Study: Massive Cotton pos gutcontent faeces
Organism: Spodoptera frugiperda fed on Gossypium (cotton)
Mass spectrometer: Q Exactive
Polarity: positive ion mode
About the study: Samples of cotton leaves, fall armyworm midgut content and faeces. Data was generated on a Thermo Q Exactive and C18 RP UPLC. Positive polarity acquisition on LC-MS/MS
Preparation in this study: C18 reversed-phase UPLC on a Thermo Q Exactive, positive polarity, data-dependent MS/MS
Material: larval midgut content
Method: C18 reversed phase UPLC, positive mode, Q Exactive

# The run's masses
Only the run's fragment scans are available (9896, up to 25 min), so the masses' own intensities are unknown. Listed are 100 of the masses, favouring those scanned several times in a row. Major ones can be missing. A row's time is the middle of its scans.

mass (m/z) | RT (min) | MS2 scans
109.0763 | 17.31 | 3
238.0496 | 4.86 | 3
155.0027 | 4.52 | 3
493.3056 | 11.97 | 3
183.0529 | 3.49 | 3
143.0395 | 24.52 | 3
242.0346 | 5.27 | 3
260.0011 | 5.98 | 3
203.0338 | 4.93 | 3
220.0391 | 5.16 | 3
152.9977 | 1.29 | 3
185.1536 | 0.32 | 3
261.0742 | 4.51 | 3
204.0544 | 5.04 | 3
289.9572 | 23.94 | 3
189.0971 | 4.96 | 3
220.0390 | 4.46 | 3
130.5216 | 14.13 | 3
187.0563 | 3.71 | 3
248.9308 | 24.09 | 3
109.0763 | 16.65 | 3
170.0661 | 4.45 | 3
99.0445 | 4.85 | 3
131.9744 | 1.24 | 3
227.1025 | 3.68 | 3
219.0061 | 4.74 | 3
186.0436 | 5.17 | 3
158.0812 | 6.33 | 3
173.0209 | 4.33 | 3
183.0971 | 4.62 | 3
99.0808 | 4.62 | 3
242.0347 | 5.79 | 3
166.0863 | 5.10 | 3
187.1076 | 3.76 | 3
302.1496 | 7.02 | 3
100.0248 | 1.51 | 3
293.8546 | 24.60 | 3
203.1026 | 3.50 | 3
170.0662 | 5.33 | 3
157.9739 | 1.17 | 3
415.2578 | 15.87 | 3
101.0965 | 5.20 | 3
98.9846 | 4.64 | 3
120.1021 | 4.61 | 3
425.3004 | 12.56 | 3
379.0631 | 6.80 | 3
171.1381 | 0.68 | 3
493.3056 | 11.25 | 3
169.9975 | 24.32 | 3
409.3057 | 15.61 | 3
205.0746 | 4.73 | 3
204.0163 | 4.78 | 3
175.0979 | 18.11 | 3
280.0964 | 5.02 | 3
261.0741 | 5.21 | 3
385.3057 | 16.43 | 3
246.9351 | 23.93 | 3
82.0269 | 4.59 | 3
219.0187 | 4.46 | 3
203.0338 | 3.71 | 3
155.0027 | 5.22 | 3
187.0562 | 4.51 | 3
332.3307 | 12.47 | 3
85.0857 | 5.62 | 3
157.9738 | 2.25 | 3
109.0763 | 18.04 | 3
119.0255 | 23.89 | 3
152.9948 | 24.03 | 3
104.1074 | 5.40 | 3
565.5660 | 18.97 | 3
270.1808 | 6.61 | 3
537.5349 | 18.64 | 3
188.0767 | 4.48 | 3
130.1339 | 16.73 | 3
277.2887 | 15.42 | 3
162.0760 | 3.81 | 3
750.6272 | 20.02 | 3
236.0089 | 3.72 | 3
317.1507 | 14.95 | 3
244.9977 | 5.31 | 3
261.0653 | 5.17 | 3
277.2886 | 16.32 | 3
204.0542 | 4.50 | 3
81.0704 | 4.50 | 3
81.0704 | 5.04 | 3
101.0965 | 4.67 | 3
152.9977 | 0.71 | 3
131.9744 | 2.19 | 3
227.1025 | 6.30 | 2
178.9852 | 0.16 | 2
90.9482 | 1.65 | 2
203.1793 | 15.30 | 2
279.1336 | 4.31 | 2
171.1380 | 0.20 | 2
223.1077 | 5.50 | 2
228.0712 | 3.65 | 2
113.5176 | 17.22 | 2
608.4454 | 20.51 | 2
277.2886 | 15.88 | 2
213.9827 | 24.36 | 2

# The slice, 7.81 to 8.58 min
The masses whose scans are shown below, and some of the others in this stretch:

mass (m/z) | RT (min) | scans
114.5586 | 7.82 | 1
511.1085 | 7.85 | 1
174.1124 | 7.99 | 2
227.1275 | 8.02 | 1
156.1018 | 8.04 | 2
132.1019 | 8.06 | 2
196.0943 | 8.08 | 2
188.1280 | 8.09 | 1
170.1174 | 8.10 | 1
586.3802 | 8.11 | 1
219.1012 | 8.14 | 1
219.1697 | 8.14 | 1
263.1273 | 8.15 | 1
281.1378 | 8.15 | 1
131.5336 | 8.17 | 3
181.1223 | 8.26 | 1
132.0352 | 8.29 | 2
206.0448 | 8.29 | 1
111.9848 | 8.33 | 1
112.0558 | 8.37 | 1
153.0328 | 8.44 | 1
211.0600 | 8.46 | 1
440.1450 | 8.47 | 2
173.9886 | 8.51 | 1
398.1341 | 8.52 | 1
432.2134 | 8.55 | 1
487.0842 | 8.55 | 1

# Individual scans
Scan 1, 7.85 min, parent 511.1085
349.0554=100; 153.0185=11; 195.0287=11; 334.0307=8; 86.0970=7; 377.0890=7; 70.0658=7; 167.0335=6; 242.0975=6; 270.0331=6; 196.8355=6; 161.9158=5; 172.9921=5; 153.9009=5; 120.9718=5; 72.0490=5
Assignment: Ion formula probably C22H23O14+. Confidence 0.75.
Fragment ions: 153.0185 C7H5O4+; 167.0335 C8H7O4+; 195.0287 C9H7O5+; 349.0554 C16H13O9+ (C6H10O5 lost); 377.0890 C18H17O9+ (C4H6O5 lost)

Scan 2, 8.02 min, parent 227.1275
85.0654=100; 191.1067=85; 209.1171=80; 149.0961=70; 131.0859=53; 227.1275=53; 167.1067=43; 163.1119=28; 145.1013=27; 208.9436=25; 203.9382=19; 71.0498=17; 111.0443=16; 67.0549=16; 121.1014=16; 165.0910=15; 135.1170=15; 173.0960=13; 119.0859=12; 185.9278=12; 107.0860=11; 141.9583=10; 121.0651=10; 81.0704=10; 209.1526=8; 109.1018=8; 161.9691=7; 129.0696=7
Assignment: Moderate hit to 12-hydroxyjasmonic acid, O=C(O)CC1CCC(=O)C1CC=CCCO; C12H18O4 as [M+H]+. The formula is firmer than the structure. Belongs to Fatty Acyls.
Fragment ions: 67.0549 C5H7+ (C7H12O4 lost); 71.0498 C4H7O+ (C8H12O3 lost); 85.0654 C5H9O+ (C7H10O3 lost); 111.0443 C6H7O2+ (C6H12O2 lost); 119.0859 C9H11+ (C3H8O4 lost); 131.0859 C10H11+; 145.1013 C11H13+; 149.0961 C10H13O+ (C2H6O3 lost); 163.1119 C11H15O+ (CH2O2 + H2O lost); 165.0910 C10H13O2+ (C2H6O2 lost); 167.1067 C10H15O2+ (C2H4O2 lost); 173.0960 C12H13O+ (3 H2O lost); 191.1067 C12H15O2+ (2 H2O lost); 209.1171 C12H17O3+ (H2O lost); 227.1275 C12H19O4+ precursor

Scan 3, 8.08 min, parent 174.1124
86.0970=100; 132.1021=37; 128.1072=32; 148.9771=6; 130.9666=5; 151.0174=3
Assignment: Likely formula C8H15NO3 ([M+H]+, ion C8H16NO3+). Confidence 0.98. Class: Carboxylic acids and derivatives.
Fragment ions: 86.0970 C5H12N+ (C3H4O3 lost); 128.1072 C7H14NO+ (CH2O2 lost); 132.1021 C6H14NO2+ (C2H2O lost)
Chance of each structure for C8H15NO3 [M+H]+: N-acetyl-l-leucine, CC(=O)NC(CC(C)C)C(=O)O 19%; N-Acetyl-allo-isoleucine, CCC(C)C(NC(C)=O)C(=O)O 12%; N-acetyl-d-norleucine, CCCCC(NC(C)=O)C(=O)O 10%; something else 59%

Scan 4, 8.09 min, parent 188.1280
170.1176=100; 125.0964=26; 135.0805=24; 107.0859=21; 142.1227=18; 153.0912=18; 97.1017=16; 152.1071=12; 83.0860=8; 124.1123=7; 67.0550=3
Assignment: [M+H]+ of C9H17NO3; best candidate, uncertain: 9-amino-9-oxononanoic acid, NC(=O)CCCCCCCC(=O)O. Confidence 0.52. Class: Fatty Acyls.
Fragment ions: 83.0860 C6H11+ (C3H7NO3 lost); 97.1017 C7H13+ (C2H5NO3 lost); 107.0859 C8H11+; 124.1123 C8H14N+ (CH2O2 + H2O lost); 125.0964 C8H13O+ (CH5NO2 lost); 135.0805 C9H11O+ (2 H2O + NH3 lost); 142.1227 C8H16NO+ (CH2O2 lost); 152.1071 C9H14NO+ (2 H2O lost); 153.0912 C9H13O2+ (H2O + NH3 lost); 170.1176 C9H16NO2+ (H2O lost)
Chance of each structure for C9H17NO3 [M+H]+: 9-amino-9-oxononanoic acid, NC(=O)CCCCCCCC(=O)O 52%; 8-amino-7-oxononanoic acid, CC(N)C(=O)CCCCCC(=O)O 7%; 8-amino-2-methyl-8-oxooctanoic acid, CC(CCCCCC(N)=O)C(=O)O 5%; something else 36%

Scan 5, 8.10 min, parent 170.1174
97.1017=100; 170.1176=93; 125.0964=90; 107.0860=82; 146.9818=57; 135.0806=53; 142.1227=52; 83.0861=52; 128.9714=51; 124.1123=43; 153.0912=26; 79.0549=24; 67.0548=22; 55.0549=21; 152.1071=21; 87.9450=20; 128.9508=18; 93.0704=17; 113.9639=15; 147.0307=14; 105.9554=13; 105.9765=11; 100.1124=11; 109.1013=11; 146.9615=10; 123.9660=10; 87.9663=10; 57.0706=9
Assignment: Appears at about the same time as scan 4, and together they fit one molecule, C9H17NO3, as [M+H]+ there and [M+H-H2O]+ here. So this ion is probably C9H16NO2+.
Fragment ions: 55.0549 C4H7+ (C5H9NO2 lost); 57.0706 C4H9+ (C5H7NO2 lost); 67.0548 C5H7+ (C4H9NO2 lost); 79.0549 C6H7+ (C3H9NO2 lost); 83.0861 C6H11+ (C3H5NO2 lost); 93.0704 C7H9+ (C2H7NO2 lost); 97.1017 C7H13+ (C2H3NO2 lost); 100.1124 C6H14N+ (C3H2O2 lost); 107.0860 C8H11+ (CH5NO2 lost); 109.1013 C8H13+ (CH3NO2 lost); 124.1123 C8H14N+ (CH2O2 lost); 125.0964 C8H13O+ (CH3NO lost); 135.0806 C9H11O+ (H2O + NH3 lost); 142.1227 C8H16NO+ (CO lost); 152.1071 C9H14NO+ (H2O lost); 153.0912 C9H13O2+ (NH3 lost); 170.1176 C9H16NO2+ precursor

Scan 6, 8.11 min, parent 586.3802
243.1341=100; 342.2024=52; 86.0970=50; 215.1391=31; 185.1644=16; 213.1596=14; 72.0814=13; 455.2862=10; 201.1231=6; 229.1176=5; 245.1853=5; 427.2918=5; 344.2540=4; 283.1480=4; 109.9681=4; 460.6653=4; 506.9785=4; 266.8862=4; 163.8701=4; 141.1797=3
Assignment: Likely formula C28H51N5O8 ([M+H]+, ion C28H52N5O8+). Confidence 0.99. Class: Carboxylic acids and derivatives.
Fragment ions: 72.0814 C4H10N+; 86.0970 C5H12N+; 185.1644 C10H21N2O+; 201.1231 C9H17N2O3+; 213.1596 C11H21N2O2+; 215.1391 C10H19N2O3+; 243.1341 C11H19N2O4+; 283.1480 C22H19+; 342.2024 C16H28N3O5+; 344.2540 C17H34N3O4+; 427.2918 C21H39N4O5+ (C7H13NO3 lost); 455.2862 C22H39N4O6+ (C6H13NO2 lost)

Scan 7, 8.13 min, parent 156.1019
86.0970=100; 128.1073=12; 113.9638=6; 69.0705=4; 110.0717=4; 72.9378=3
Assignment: Ion formula C8H14NO2+; adduct and structure open. Confidence 0.97.
Fragment ions: 69.0705 C5H9+ (C3H5NO2 lost); 86.0970 C5H12N+ (C3H2O2 lost); 128.1073 C7H14NO+ (CO lost)

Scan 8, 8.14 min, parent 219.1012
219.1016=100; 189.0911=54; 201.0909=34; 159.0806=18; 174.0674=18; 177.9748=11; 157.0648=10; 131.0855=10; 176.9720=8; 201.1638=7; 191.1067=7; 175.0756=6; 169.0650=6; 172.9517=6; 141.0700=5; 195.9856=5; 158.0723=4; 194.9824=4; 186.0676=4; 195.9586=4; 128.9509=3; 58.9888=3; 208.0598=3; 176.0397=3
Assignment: Ion formula C13H15O3+; adduct and structure open. Confidence 1.00.
Fragment ions: 131.0855 C10H11+ (C3H4O3 lost); 141.0700 C11H9+ (C2H6O3 lost); 157.0648 C11H9O+ (C2H6O2 lost); 159.0806 C11H11O+ (C2H4O2 lost); 169.0650 C12H9O+; 174.0674 C11H10O2+•; 175.0756 C11H11O2+ (C2H4O lost); 189.0911 C12H13O2+ (CH2O lost); 191.1067 C12H15O2+ (CO lost); 201.0909 C13H13O2+ (H2O lost); 219.1016 C13H15O3+ precursor

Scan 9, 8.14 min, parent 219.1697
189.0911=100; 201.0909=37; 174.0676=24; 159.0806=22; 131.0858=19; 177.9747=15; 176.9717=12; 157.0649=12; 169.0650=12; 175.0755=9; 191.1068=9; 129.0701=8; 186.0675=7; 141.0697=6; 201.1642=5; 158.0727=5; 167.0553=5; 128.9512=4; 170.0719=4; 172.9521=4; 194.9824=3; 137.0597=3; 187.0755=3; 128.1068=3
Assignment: Not annotated.

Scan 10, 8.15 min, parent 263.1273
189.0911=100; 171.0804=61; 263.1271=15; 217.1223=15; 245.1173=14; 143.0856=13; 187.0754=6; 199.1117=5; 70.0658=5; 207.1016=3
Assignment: Ion formula C15H19O4+; adduct and structure open. Confidence 1.00.
Fragment ions: 143.0856 C11H11+ (C4H8O4 lost); 171.0804 C12H11O+ (C3H8O3 lost); 187.0754 C12H11O2+ (C3H8O2 lost); 189.0911 C12H13O2+ (C3H6O2 lost); 199.1117 C14H15O+ (CH2O2 + H2O lost); 217.1223 C14H17O2+ (CH2O2 lost); 245.1173 C15H17O3+ (H2O lost); 263.1271 C15H19O4+ precursor

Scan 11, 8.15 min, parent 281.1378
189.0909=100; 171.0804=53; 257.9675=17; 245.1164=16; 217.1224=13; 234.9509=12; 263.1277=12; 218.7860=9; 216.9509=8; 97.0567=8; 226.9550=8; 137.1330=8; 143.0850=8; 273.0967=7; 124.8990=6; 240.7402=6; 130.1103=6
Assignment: Ion formula probably C15H21O5+. This ion alone may not settle the call. Confidence 0.86.
Fragment ions: 137.1330 C10H17+ (C5H4O5 lost); 143.0850 C11H11+ (C4H10O5 lost); 171.0804 C12H11O+; 189.0909 C12H13O2+ (C3H8O3 lost); 217.1224 C14H17O2+ (CH2O2 + H2O lost); 263.1277 C15H19O4+ (H2O lost)

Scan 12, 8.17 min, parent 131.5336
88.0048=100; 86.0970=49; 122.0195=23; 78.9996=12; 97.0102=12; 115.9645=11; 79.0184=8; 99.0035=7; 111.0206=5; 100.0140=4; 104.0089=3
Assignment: Unknown.

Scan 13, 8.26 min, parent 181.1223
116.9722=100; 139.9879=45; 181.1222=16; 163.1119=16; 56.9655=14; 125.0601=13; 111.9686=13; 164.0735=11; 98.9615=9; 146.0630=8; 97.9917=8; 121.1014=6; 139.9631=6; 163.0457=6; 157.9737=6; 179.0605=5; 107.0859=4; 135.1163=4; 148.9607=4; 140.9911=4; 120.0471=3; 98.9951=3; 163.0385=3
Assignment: Likely formula C11H16O2 ([M+H]+, ion C11H17O2+). Some main peaks are unassigned, so the spectrum may be mixed.

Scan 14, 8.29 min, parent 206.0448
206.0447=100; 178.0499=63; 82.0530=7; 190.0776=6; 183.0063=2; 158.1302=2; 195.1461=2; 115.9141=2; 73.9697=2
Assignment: Likely formula C10H7NO4 ([M+H]+, ion C10H8NO4+). Confidence 0.95.
Fragment ions: 178.0499 C9H8NO3+ (CO lost); 206.0447 C10H8NO4+ precursor
Chance of each structure for C10H7NO4 [M+H]+: xanthurenic acid, O=C(O)c1cc(O)c2cccc(O)c2n1 49%; 8,9-dihydro-7H-furo[3,4-g]indolizine-1,3,5-trione, O=C1OC(=O)c2c1cc(=O)n1c2CCC1 5%; something else 46%

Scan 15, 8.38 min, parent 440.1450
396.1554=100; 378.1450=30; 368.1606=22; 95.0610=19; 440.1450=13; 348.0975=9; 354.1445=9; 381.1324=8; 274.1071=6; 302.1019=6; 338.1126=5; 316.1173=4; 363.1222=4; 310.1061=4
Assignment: Precursor loses CO2 to 396.1554. Candidate ion formulas, none certain: C22H22N3O7+ 0.70. If right, neutral C22H21N3O7, [M+H]+. Under C22H22N3O7+: assigned product ions: 396.1554 C21H22N3O5+, 378.1450 C21H20N3O4+, 368.1606 C20H22N3O4+, 354.1445 C19H20N3O4+, 348.0975 C19H14N3O4+, 302.1019 C16H16NO5+, 274.1071 C15H16NO4+, 95.0610 C5H7N2+.

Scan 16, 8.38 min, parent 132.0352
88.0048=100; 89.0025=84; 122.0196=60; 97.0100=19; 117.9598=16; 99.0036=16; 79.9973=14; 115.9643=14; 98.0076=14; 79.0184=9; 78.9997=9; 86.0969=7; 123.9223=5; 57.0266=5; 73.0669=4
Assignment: Not annotated.

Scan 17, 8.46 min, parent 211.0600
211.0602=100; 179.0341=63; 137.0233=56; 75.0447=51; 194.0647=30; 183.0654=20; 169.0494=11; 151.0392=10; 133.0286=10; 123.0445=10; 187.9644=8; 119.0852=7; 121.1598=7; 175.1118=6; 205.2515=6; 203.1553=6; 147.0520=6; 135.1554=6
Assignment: Ion formula probably C10H11O5+. Confidence 0.88.
Fragment ions: 75.0447 C3H7O2+ (C7H4O3 lost); 123.0445 C7H7O2+ (C3H4O3 lost); 133.0286 C8H5O2+ (C2H6O3 lost); 137.0233 C7H5O3+ (C3H6O2 lost); 151.0392 C8H7O3+ (C2H4O2 lost); 169.0494 C8H9O4+ (C2H2O lost); 179.0341 C9H7O4+ (CH4O lost); 183.0654 C9H11O4+ (CO lost); 211.0602 C10H11O5+ precursor

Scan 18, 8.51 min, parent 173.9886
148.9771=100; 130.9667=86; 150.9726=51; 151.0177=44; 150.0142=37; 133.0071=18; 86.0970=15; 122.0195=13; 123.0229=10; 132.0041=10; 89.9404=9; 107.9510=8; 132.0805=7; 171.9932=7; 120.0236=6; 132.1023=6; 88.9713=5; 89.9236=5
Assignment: Likely inorganic or metal-containing ion. Confidence 0.80.

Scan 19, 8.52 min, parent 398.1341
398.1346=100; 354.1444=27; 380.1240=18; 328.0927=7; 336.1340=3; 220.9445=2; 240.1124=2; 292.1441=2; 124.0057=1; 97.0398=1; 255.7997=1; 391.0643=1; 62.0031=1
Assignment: Precursor loses H2O to 380.1240, CO2 to 354.1444. Candidate ion formulas, none certain: C20H20N3O6+ 0.62. If right, neutral C20H19N3O6, [M+H]+. Under C20H20N3O6+: assigned ions: 380.1240 C20H18N3O5+, 354.1444 C19H20N3O4+, 336.1340 C19H18N3O3+, 328.0927 C16H14N3O5+, 292.1441 C18H18N3O+, 97.0398 C4H5N2O+, 62.0031 C4N+.

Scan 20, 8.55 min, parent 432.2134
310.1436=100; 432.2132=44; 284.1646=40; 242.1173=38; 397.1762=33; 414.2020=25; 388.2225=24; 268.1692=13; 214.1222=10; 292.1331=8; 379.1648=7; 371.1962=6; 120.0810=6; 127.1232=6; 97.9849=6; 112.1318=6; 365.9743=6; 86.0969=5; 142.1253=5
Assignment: Likely N-acetylphenylalanine, CC(=O)NC(Cc1ccccc1)C(=O)O (C11H13NO3, [2M+NH4]+). Confidence 0.83. Class: Carboxylic acids and derivatives. This ion alone may not settle the call.
Fragment ions: 86.0969 C5H12N+; 120.0810 C8H10N+ phenylalanine immonium; 127.1232 C7H15N2+; 214.1222 C14H16NO+; 242.1173 C15H16NO2+ (C7H14N2O4 lost); 268.1692 C18H22NO+ (C4H8N2O5 lost); 284.1646 C18H22NO2+ (C4H8N2O4 lost); 292.1331 C19H18NO2+; 310.1436 C19H20NO3+ (C3H10N2O3 lost); 371.1962 C21H27N2O4+ (CH3NO2 lost); 379.1648 C22H23N2O4+ (2 H2O + NH3 lost); 388.2225 C21H30N3O4+ (CO2 lost); 397.1762 C22H25N2O5+ (H2O + NH3 lost); 414.2020 C22H28N3O5+ (H2O lost); 432.2132 C22H30N3O6+ precursor

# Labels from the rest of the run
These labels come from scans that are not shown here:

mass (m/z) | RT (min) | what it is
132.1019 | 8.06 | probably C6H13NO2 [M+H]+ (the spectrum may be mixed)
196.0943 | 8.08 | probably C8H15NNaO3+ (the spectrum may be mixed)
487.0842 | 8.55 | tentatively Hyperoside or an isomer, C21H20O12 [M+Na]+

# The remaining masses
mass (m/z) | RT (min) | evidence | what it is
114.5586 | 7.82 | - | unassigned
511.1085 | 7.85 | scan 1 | tentatively C22H23O14+
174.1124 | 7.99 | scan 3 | probably C8H15NO3 [M+H]+
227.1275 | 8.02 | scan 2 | tentatively 12-hydroxyjasmonic acid or an isomer, C12H18O4 [M+H]+
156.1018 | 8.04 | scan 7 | C8H14NO2+
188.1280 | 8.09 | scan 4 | tentatively 9-amino-9-oxononanoic acid, C9H17NO3 [M+H]+
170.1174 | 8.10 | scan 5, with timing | probably [M+H-H2O]+ of the molecule that gives 188.1280 (tentatively 9-amino-9-oxononanoic acid)
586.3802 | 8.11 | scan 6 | probably C28H51N5O8 [M+H]+
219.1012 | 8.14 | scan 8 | C13H15O3+
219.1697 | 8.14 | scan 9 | unassigned
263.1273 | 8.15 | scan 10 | C15H19O4+
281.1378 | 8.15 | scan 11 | tentatively C15H21O5+
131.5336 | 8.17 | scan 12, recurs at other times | unassigned (perhaps background, or a peak's tail)
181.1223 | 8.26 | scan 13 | probably C11H16O2 [M+H]+ (the spectrum may be mixed)
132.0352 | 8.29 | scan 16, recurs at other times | unassigned (perhaps background, or a peak's tail)
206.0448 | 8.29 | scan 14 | probably C10H7NO4 [M+H]+
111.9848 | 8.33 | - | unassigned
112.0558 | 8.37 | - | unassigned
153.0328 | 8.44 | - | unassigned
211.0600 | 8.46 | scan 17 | tentatively C10H11O5+
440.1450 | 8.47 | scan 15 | unassigned
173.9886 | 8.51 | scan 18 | probably an inorganic or metal-containing ion
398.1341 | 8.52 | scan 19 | unassigned
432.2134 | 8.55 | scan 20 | likely N-acetylphenylalanine, C11H13NO3 [2M+NH4]+

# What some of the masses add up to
- At 8.09 min, 2 masses probably come from one molecule, tentatively 9-amino-9-oxononanoic acid (C9H17NO3): 188.1280 [M+H]+ and 170.1174 [M+H-H2O]+.